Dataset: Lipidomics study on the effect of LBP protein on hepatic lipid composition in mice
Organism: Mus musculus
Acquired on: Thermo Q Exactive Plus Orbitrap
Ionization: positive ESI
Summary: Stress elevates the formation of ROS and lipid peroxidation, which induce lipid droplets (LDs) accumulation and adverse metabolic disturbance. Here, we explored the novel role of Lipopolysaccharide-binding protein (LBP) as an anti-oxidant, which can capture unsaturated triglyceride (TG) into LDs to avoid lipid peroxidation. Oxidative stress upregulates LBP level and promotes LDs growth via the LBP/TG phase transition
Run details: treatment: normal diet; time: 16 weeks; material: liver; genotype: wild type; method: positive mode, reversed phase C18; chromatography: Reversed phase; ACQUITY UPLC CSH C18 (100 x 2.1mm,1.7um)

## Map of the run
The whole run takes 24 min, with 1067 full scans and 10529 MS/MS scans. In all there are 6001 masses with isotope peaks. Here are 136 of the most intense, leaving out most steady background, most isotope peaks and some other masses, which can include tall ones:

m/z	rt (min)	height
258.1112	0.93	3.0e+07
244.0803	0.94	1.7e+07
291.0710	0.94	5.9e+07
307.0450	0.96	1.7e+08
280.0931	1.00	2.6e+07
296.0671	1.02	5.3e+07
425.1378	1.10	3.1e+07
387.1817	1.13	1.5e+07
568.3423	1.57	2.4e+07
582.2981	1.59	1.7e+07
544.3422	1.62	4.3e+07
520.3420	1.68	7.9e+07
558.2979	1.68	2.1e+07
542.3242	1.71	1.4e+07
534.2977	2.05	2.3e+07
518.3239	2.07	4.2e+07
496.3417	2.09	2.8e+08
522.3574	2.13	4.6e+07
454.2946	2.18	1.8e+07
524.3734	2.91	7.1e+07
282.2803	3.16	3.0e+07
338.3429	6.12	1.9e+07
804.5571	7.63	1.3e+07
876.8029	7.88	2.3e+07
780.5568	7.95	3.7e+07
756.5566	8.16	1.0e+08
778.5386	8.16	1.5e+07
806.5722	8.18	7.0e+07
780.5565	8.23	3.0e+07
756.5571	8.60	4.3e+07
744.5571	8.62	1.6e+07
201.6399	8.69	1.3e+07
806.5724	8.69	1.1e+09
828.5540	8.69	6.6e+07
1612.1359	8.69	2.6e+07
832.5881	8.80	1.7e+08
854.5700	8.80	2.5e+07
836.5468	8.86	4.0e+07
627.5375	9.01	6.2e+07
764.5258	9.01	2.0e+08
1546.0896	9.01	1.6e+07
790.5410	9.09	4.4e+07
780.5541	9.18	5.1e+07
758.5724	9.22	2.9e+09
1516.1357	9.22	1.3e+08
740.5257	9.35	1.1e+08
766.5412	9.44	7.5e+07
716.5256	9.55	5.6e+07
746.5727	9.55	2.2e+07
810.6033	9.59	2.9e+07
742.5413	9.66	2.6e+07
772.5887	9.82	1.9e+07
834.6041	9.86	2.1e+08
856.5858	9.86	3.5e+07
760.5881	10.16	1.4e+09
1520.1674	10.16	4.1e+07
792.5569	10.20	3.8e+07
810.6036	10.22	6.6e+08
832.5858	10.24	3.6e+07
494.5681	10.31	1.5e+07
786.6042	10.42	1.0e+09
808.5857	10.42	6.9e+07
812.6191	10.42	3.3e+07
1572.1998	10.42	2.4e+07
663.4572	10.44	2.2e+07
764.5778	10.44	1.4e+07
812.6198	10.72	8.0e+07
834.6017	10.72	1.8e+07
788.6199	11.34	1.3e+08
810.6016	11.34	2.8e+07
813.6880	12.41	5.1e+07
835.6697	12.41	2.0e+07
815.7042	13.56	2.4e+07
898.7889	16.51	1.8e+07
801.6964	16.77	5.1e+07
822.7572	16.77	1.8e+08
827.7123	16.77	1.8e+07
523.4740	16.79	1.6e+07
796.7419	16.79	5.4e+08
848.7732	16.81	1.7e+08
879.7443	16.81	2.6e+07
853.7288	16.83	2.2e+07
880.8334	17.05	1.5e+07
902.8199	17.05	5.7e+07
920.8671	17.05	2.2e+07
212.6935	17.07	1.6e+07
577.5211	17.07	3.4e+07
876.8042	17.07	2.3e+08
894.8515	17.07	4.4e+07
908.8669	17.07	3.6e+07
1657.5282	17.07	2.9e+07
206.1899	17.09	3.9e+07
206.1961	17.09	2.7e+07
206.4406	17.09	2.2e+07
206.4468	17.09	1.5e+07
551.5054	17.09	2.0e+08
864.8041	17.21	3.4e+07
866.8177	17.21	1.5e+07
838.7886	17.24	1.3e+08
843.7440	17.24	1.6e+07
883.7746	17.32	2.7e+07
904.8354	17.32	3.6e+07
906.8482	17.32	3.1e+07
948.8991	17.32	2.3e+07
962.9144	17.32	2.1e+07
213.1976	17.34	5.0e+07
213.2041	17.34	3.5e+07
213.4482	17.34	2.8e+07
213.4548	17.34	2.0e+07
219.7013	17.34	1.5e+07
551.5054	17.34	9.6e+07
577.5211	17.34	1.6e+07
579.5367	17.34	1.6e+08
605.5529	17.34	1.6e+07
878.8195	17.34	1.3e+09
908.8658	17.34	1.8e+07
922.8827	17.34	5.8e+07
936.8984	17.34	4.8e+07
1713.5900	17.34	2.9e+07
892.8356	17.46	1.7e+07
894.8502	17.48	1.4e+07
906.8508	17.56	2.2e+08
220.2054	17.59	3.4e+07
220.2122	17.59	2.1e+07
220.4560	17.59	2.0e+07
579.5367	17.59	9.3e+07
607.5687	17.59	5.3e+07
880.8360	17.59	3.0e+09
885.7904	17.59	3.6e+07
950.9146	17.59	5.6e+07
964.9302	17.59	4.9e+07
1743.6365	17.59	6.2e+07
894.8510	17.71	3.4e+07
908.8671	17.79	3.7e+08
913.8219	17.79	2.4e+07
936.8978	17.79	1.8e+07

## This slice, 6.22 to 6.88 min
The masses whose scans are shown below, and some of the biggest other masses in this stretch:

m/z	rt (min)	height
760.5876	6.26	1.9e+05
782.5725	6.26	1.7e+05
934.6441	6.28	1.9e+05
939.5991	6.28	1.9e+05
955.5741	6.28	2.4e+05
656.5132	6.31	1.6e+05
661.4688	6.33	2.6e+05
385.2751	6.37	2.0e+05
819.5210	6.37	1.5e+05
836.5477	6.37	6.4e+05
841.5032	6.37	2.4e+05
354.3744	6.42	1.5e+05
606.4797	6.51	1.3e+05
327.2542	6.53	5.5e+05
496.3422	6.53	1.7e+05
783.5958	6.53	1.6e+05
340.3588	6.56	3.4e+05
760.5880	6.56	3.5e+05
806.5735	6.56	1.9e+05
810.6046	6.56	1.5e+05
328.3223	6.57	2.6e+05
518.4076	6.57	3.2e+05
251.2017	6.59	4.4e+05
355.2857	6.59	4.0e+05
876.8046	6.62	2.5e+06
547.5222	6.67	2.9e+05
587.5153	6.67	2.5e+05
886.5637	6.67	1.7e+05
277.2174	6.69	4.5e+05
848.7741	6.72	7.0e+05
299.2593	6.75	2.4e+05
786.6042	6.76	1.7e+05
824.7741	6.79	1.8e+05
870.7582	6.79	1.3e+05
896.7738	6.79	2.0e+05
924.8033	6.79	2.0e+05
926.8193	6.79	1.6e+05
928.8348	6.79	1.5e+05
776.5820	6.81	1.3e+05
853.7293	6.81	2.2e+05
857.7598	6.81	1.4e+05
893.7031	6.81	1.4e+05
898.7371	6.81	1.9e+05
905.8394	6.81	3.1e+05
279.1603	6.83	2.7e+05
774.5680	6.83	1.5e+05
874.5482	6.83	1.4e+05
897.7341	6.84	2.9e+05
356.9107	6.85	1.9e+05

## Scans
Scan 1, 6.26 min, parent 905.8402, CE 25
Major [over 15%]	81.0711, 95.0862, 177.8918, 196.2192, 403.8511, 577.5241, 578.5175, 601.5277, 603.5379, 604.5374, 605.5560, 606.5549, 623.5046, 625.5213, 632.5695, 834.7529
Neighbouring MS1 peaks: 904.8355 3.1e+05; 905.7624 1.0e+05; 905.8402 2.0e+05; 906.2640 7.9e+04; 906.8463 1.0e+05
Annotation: Small ions: 95.0862 C7H11+, 81.0711 C6H9+. No confident formula. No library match.

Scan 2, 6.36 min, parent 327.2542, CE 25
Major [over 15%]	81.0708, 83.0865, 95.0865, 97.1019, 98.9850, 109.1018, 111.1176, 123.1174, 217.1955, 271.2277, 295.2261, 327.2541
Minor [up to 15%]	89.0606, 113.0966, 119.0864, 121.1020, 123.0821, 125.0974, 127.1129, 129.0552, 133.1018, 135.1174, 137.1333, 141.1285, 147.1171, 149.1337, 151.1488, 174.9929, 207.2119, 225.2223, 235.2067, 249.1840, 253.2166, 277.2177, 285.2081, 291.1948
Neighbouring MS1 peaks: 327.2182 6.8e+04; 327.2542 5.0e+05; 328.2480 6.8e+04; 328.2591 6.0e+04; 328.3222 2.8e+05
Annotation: The ion is C19H35O4+.
Fragment ions:
81.0708 C6H9+
83.0865 C6H11+
95.0865 C7H11+
97.1019 C7H13+
109.1018 C8H13+
111.1176 C8H15+
113.0966 C7H13O+
119.0864 C9H11+
121.1020 C9H13+
123.0821 C8H11O+
123.1174 C9H15+
125.0974 C8H13O+
127.1129 C8H15O+
129.0552 C6H9O3+ loss of C13H26O
133.1018 C10H13+
135.1174 C10H15+ loss of C9H20O4
137.1333 C10H17+ loss of C9H18O4
141.1285 C9H17O+ loss of C10H18O3
147.1171 C11H15+
149.1337 C11H17+ loss of C8H18O4
151.1488 C11H19+ loss of C8H16O4
207.2119 C15H27+ loss of C4H8O4
225.2223 C15H29O+ loss of C4H6O3
235.2067 C16H27O+ loss of C3H8O3
277.2177 C18H29O2+
285.2081 C16H29O4+ loss of C3H6
327.2541 C19H35O4+ (precursor)

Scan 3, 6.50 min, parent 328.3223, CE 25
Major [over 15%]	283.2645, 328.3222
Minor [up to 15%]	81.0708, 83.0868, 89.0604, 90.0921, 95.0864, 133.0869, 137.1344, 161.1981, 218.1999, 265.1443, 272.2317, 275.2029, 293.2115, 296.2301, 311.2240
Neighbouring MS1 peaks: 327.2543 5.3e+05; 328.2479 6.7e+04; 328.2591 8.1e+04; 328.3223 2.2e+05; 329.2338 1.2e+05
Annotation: The ion is C20H42NO2+.
Candidates for C20H41NO2 [M+H]+, with the chance of each:
2-(dimethylamino)ethyl hexadecanoate, CCCCCCCCCCCCCCCC(=O)OCCN(C)C, p=25%
1-(dimethylamino)ethyl hexadecanoate, CCCCCCCCCCCCCCCC(=O)OC(C)N(C)C, p=7%
N-ethyl-N-(2-hydroxyethyl)hexadecanamide, CCCCCCCCCCCCCCCC(=O)N(CC)CCO, p=6%
none of these, p=62%
Fragment ions:
81.0708 C6H9+
83.0868 C6H11+
90.0921 C4H12NO+
95.0864 C7H11+
137.1344 C10H17+
283.2645 C18H35O2+ loss of C2H7N
328.3222 C20H42NO2+ (precursor)

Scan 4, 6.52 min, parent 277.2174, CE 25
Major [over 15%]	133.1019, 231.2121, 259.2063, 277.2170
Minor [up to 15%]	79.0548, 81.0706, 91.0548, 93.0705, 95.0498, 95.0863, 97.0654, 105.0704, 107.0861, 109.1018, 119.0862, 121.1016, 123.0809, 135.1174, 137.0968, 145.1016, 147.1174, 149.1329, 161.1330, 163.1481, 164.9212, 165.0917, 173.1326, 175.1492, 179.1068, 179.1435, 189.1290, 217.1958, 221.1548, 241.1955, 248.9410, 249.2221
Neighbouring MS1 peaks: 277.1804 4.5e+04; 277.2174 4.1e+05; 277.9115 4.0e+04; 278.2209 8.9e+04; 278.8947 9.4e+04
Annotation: The ion is C18H29O2+.
Fragment ions:
79.0548 C6H7+ loss of C12H22O2
81.0706 C6H9+ loss of C12H20O2
91.0548 C7H7+ loss of C11H22O2
93.0705 C7H9+ loss of C11H20O2
95.0498 C6H7O+ loss of C12H22O
95.0863 C7H11+ loss of C11H18O2
97.0654 C6H9O+ loss of C12H20O
105.0704 C8H9+ loss of C10H20O2
107.0861 C8H11+ loss of C10H18O2
109.1018 C8H13+ loss of C10H16O2
119.0862 C9H11+ loss of C9H18O2
121.1016 C9H13+ loss of C9H16O2
123.0809 C8H11O+ loss of C10H18O
133.1019 C10H13+ loss of C8H16O2
135.1174 C10H15+ loss of C8H14O2
137.0968 C9H13O+ loss of C9H16O
145.1016 C11H13+ loss of C7H16O2
147.1174 C11H15+ loss of C7H14O2
149.1329 C11H17+ loss of C7H12O2
161.1330 C12H17+ loss of C6H12O2
165.0917 C10H13O2+ loss of C8H16
175.1492 C13H19+ loss of C5H10O2
189.1290 C13H17O+ loss of C5H12O
221.1548 C14H21O2+ loss of C4H8
231.2121 C17H27+ loss of CH2O2
277.2170 C18H29O2+ (precursor)

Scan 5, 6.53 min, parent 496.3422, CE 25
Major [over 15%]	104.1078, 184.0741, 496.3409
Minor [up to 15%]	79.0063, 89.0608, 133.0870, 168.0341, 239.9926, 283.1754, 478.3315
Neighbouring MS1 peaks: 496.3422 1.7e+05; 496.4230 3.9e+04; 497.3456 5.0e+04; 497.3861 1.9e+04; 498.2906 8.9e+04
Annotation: LPC 16:0, C24H50NO7P, [M+H]+; lysophosphatidylcholine by its class-specific fragments.
Fragment ions:
104.1078 C5H14NO+
184.0741 C5H15NO4P+
478.3315 C24H49NO6P+ loss of H2O
496.3409 C24H51NO7P+ (precursor)

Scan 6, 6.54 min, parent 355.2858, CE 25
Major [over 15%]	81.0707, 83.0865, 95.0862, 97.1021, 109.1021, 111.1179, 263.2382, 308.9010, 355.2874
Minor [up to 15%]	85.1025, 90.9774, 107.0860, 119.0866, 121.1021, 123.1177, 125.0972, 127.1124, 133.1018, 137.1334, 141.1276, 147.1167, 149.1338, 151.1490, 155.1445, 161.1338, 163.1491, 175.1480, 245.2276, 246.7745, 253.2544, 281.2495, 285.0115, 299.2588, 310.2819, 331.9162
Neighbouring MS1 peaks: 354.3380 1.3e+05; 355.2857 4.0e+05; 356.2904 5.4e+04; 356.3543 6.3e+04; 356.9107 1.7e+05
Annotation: The ion is C21H39O4+. Possibly formed in the source.
Fragment ions:
81.0707 C6H9+
83.0865 C6H11+
85.1025 C6H13+
95.0862 C7H11+
97.1021 C7H13+
107.0860 C8H11+
109.1021 C8H13+
111.1179 C8H15+
119.0866 C9H11+
121.1021 C9H13+
123.1177 C9H15+
125.0972 C8H13O+
127.1124 C8H15O+
133.1018 C10H13+
137.1334 C10H17+
141.1276 C9H17O+
149.1338 C11H17+
151.1490 C11H19+
155.1445 C10H19O+
161.1338 C12H17+
163.1491 C12H19+ loss of C9H20O4
245.2276 C18H29+
253.2544 C17H33O+ loss of C4H6O3
263.2382 C18H31O+ loss of C3H8O3
281.2495 C18H33O2+ loss of C3H6O2
355.2874 C21H39O4+ (precursor)

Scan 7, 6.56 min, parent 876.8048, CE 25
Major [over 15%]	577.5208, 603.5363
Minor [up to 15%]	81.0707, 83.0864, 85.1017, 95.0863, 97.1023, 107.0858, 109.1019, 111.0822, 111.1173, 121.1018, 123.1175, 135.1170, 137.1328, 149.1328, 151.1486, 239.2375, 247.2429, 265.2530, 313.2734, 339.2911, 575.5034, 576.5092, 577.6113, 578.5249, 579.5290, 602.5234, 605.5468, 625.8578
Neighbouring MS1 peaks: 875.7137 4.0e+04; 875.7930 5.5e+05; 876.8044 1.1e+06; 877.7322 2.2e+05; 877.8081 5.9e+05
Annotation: Level 3: TG 52:2 | C55H102O6 | [M+NH4]+. Sum composition; the individual chains are not resolved.
Fragment ions:
81.0707 C6H9+
83.0864 C6H11+
95.0863 C7H11+
109.1019 C8H13+
121.1018 C9H13+

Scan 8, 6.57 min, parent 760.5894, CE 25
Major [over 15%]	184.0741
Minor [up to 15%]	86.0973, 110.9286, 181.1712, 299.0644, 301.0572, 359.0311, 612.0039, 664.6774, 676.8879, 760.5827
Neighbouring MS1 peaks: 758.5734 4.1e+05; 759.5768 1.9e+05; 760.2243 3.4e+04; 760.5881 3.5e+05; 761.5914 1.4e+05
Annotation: PC 34:1, C42H82NO8P, [M+H]+; phosphatidylcholine by its class-specific fragments. Only the total of carbons and double bonds is known.
Fragment ions:
184.0741 C5H15NO4P+
760.5827 C42H83NO8P+ (precursor)

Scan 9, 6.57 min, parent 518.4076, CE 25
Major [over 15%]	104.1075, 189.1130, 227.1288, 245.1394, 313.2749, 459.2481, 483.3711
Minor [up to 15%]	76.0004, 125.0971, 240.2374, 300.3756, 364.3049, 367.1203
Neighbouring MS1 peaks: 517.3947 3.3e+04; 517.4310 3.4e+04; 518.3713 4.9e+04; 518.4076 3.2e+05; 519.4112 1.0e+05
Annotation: The ion is C28H56NO7+. Likely class: Glycerolipids.
Fragment ions:
125.0971 C8H13O+
189.1130 C9H17O4+
227.1288 C12H19O4+
483.3711 C28H51O6+ loss of H2O + NH3

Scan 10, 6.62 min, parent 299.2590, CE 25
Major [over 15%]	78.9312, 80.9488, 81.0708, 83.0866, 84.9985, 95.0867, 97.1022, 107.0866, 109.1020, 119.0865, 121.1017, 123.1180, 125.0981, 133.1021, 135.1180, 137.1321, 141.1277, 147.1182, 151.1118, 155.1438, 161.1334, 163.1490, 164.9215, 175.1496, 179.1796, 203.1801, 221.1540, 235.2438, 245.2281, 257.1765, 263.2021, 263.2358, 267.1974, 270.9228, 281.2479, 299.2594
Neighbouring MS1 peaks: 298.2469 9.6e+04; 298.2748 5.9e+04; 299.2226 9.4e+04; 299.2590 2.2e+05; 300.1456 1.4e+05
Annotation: The ion is C18H35O3+.
Candidates for C18H34O3 [M+H]+, with the chance of each:
FA 18:1+1O, CCCCCCCCC1OC1CCCCCCCC(=O)O, p=9%
none of these, p=91%
Fragment ions:
81.0708 C6H9+
83.0866 C6H11+
95.0867 C7H11+
97.1022 C7H13+
107.0866 C8H11+
109.1020 C8H13+ loss of C10H22O3
119.0865 C9H11+
121.1017 C9H13+
123.1180 C9H15+ loss of C9H20O3
125.0981 C8H13O+ loss of C10H22O2
133.1021 C10H13+
135.1180 C10H15+
141.1277 C9H17O+ loss of C9H18O2
147.1182 C11H15+
155.1438 C10H19O+ loss of C8H16O2
161.1334 C12H17+
163.1490 C12H19+
235.2438 C17H31+ loss of CH2O2 + H2O
245.2281 C18H29+ loss of 3 H2O
299.2594 C18H35O3+ (precursor)

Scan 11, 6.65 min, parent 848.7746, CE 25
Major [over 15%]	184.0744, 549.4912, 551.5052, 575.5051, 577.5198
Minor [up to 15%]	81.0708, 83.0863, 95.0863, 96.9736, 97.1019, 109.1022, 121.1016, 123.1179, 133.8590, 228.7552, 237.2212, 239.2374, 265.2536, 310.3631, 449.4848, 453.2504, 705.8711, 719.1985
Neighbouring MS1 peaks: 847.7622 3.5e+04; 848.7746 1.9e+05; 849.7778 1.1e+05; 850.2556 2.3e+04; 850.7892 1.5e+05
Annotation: triacylglycerol; TG 50:2; C53H98O6; [M+NH4]+.
Fragment ions:
81.0708 C6H9+
83.0863 C6H11+
95.0863 C7H11+
97.1019 C7H13+
109.1022 C8H13+
121.1016 C9H13+
123.1179 C9H15+
549.4912 C35H65O4+

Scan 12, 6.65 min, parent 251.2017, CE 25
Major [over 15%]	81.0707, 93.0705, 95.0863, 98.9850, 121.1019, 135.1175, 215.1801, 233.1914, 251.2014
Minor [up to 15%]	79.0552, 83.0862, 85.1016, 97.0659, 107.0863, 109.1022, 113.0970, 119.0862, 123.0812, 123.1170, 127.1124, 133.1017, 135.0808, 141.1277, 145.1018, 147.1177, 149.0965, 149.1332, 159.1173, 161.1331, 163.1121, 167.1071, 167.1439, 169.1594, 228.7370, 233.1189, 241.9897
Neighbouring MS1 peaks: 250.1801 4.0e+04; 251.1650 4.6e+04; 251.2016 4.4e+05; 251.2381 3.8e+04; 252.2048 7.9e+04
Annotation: The ion is C16H27O2+.
Fragment ions:
79.0552 C6H7+ loss of C10H20O2
81.0707 C6H9+ loss of C10H18O2
83.0862 C6H11+ loss of C10H16O2
85.1016 C6H13+ loss of C10H14O2
93.0705 C7H9+ loss of C9H18O2
95.0863 C7H11+ loss of C9H16O2
97.0659 C6H9O+ loss of C10H18O
107.0863 C8H11+ loss of C8H16O2
109.1022 C8H13+ loss of C8H14O2
113.0970 C7H13O+ loss of C9H14O
119.0862 C9H11+ loss of C7H16O2
121.1019 C9H13+ loss of C7H14O2
123.0812 C8H11O+ loss of C8H16O
123.1170 C9H15+ loss of C7H12O2
127.1124 C8H15O+ loss of C8H12O
133.1017 C10H13+ loss of C6H14O2
135.0808 C9H11O+ loss of C7H16O
135.1175 C10H15+ loss of C6H12O2
141.1277 C9H17O+ loss of C7H10O
147.1177 C11H15+ loss of C5H12O2
149.0965 C10H13O+ loss of C6H14O
149.1332 C11H17+ loss of C5H10O2
161.1331 C12H17+ loss of C4H10O2
163.1121 C11H15O+ loss of C5H12O
167.1071 C10H15O2+ loss of C6H12
167.1439 C11H19O+ loss of C5H8O
169.1594 C11H21O+ loss of C5H6O
233.1914 C16H25O+ loss of H2O
251.2014 C16H27O2+ (precursor)

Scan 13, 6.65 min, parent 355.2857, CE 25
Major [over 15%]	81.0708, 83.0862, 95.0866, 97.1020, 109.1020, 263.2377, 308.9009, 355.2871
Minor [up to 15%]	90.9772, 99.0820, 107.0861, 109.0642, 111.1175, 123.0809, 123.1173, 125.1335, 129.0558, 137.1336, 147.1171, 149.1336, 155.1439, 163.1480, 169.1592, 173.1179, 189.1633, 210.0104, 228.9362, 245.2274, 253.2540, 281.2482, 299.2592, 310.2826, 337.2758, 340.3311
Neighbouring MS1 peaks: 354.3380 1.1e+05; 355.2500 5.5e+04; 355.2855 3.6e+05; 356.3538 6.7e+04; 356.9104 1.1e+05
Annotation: The ion is C21H39O4+.
Fragment ions:
81.0708 C6H9+
83.0862 C6H11+
95.0866 C7H11+
97.1020 C7H13+
99.0820 C6H11O+
107.0861 C8H11+
109.1020 C8H13+
111.1175 C8H15+
123.0809 C8H11O+
123.1173 C9H15+
125.1335 C9H17+
129.0558 C6H9O3+
137.1336 C10H17+
147.1171 C11H15+
149.1336 C11H17+
155.1439 C10H19O+
169.1592 C11H21O+ loss of C10H18O3
173.1179 C9H17O3+ loss of C12H22O
253.2540 C17H33O+ loss of C4H6O3
337.2758 C21H37O3+ loss of H2O
355.2871 C21H39O4+ (precursor)

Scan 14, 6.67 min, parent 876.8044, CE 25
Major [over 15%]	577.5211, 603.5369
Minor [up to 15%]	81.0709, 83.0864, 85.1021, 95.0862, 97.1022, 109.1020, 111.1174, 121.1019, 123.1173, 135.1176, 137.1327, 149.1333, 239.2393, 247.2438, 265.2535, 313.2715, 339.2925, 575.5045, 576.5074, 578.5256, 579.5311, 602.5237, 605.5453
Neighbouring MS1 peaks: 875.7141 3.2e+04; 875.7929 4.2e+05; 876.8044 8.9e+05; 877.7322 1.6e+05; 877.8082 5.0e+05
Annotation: [M+NH4]+ of TG 52:2, C55H102O6 (rule-based lipid annotation). Sum composition; the individual chains are not resolved.
Fragment ions:
81.0709 C6H9+
83.0864 C6H11+
95.0862 C7H11+
97.1022 C7H13+
109.1020 C8H13+

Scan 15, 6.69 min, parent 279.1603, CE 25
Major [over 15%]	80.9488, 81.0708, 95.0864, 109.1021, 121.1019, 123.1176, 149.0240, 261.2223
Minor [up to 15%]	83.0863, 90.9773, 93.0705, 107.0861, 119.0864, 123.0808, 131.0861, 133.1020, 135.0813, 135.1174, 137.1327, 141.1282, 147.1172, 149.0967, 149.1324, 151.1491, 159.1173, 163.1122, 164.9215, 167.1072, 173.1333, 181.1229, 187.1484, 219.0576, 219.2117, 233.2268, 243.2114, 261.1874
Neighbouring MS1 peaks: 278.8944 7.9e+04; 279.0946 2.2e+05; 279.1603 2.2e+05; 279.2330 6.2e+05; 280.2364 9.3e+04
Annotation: The ion is C16H23O4+.
Fragment ions:
81.0708 C6H9+ loss of C10H14O4
83.0863 C6H11+ loss of C10H12O4
93.0705 C7H9+ loss of C9H14O4
95.0864 C7H11+ loss of C9H12O4
107.0861 C8H11+ loss of C8H12O4
109.1021 C8H13+ loss of C8H10O4
119.0864 C9H11+ loss of C7H12O4
121.1019 C9H13+ loss of C7H10O4
123.0808 C8H11O+ loss of C8H12O3
123.1176 C9H15+ loss of C7H8O4
131.0861 C10H11+ loss of C6H12O4
133.1020 C10H13+ loss of C6H10O4
135.0813 C9H11O+ loss of C7H12O3
135.1174 C10H15+ loss of C6H8O4
137.1327 C10H17+ loss of C6H6O4
141.1282 C9H17O+ loss of C7H6O3
147.1172 C11H15+ loss of C5H8O4
149.0240 C8H5O3+ loss of C8H18O
149.0967 C10H13O+ loss of C6H10O3
151.1491 C11H19+ loss of C5H4O4
159.1173 C12H15+ loss of C4H8O4
163.1122 C11H15O+ loss of C5H8O3
167.1072 C10H15O2+ loss of C6H8O2
173.1333 C13H17+ loss of C3H6O4
181.1229 C11H17O2+ loss of C5H6O2

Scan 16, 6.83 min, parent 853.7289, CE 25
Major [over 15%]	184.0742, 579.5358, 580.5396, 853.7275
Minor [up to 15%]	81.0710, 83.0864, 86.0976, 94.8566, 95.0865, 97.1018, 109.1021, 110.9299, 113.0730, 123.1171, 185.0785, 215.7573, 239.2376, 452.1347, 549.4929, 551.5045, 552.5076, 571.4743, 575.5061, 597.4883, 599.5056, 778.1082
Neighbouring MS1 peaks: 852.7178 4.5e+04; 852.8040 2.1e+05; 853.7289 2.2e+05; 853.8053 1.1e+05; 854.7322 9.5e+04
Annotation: Small ions: 109.1021 C8H13+, 97.1018 C7H13+, 95.0865 C7H11+, 86.0976 C5H12N+, 83.0864 C6H11+, 81.0710 C6H9+. No confident formula. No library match.

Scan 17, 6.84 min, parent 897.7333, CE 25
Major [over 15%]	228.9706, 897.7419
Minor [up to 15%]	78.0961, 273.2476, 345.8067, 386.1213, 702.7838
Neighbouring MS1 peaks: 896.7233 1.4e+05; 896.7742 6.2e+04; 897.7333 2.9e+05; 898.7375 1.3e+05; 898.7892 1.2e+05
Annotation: Tentative composition C55H102KO6+. This ion alone may not settle the call.

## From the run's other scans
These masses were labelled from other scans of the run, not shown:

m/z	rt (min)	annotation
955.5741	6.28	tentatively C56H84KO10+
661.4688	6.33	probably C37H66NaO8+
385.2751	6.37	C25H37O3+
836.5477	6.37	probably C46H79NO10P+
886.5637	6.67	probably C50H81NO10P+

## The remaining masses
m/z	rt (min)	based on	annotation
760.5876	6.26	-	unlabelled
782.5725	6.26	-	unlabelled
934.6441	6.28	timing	probably [M+NH4]+ of the molecule that gives 955.5741 (tentatively C56H84O10)
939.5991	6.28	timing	probably [M+Na]+ of the molecule that gives 955.5741 (tentatively C56H84O10)
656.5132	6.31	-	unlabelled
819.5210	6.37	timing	probably [M+H]+ of the molecule that gives 836.5477 (C46H75O10P)
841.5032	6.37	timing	probably [M+Na]+ of the molecule that gives 836.5477 (C46H75O10P)
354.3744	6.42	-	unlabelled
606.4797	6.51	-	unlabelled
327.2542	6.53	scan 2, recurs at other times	C19H35O4+ (perhaps background, or a peak's tail)
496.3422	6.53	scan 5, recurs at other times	LPC 16:0, C24H50NO7P [M+H]+ (perhaps background, or a peak's tail)
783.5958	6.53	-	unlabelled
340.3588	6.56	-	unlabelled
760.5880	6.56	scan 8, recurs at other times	PC 34:1, C42H82NO8P [M+H]+ (perhaps background, or a peak's tail)
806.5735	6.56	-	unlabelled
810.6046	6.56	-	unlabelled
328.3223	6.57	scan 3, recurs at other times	C20H42NO2+ (perhaps background, or a peak's tail)
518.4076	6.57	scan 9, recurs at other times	C28H56NO7+ (perhaps background, or a peak's tail)
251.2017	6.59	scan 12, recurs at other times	C16H27O2+ (perhaps background, or a peak's tail)
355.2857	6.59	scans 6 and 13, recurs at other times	C21H39O4+ (perhaps background, or a peak's tail)
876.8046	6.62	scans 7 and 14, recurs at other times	TG 52:2, C55H102O6 [M+NH4]+ (perhaps background, or a peak's tail)
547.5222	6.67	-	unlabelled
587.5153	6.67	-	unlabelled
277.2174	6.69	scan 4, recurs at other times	C18H29O2+ (perhaps background, or a peak's tail)
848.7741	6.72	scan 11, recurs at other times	TG 50:2, C53H98O6 [M+NH4]+ (perhaps background, or a peak's tail)
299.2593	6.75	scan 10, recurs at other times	C18H35O3+ (perhaps background, or a peak's tail)
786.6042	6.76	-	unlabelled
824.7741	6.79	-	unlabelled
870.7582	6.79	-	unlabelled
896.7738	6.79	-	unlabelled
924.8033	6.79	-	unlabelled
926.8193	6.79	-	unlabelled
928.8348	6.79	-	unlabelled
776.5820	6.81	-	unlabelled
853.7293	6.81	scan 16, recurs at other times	unlabelled (perhaps background, or a peak's tail)
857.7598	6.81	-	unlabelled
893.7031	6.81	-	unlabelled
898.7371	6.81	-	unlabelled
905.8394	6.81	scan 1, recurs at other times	unlabelled (perhaps background, or a peak's tail)
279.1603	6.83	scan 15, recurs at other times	C16H23O4+ (perhaps background, or a peak's tail)
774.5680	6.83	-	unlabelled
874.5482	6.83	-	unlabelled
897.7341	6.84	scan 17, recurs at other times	tentatively C55H102KO6+ (perhaps background, or a peak's tail)
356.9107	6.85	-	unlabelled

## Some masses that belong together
- At 6.28 min, 3 masses probably come from one molecule, C56H84O10: 955.5741 [M+K]+, 939.5991 [M+Na]+ and 934.6441 [M+NH4]+.
- At 6.37 min, 3 masses probably come from one molecule, C46H75O10P: 836.5477 [M+NH4]+, 819.5210 [M+H]+ and 841.5032 [M+Na]+.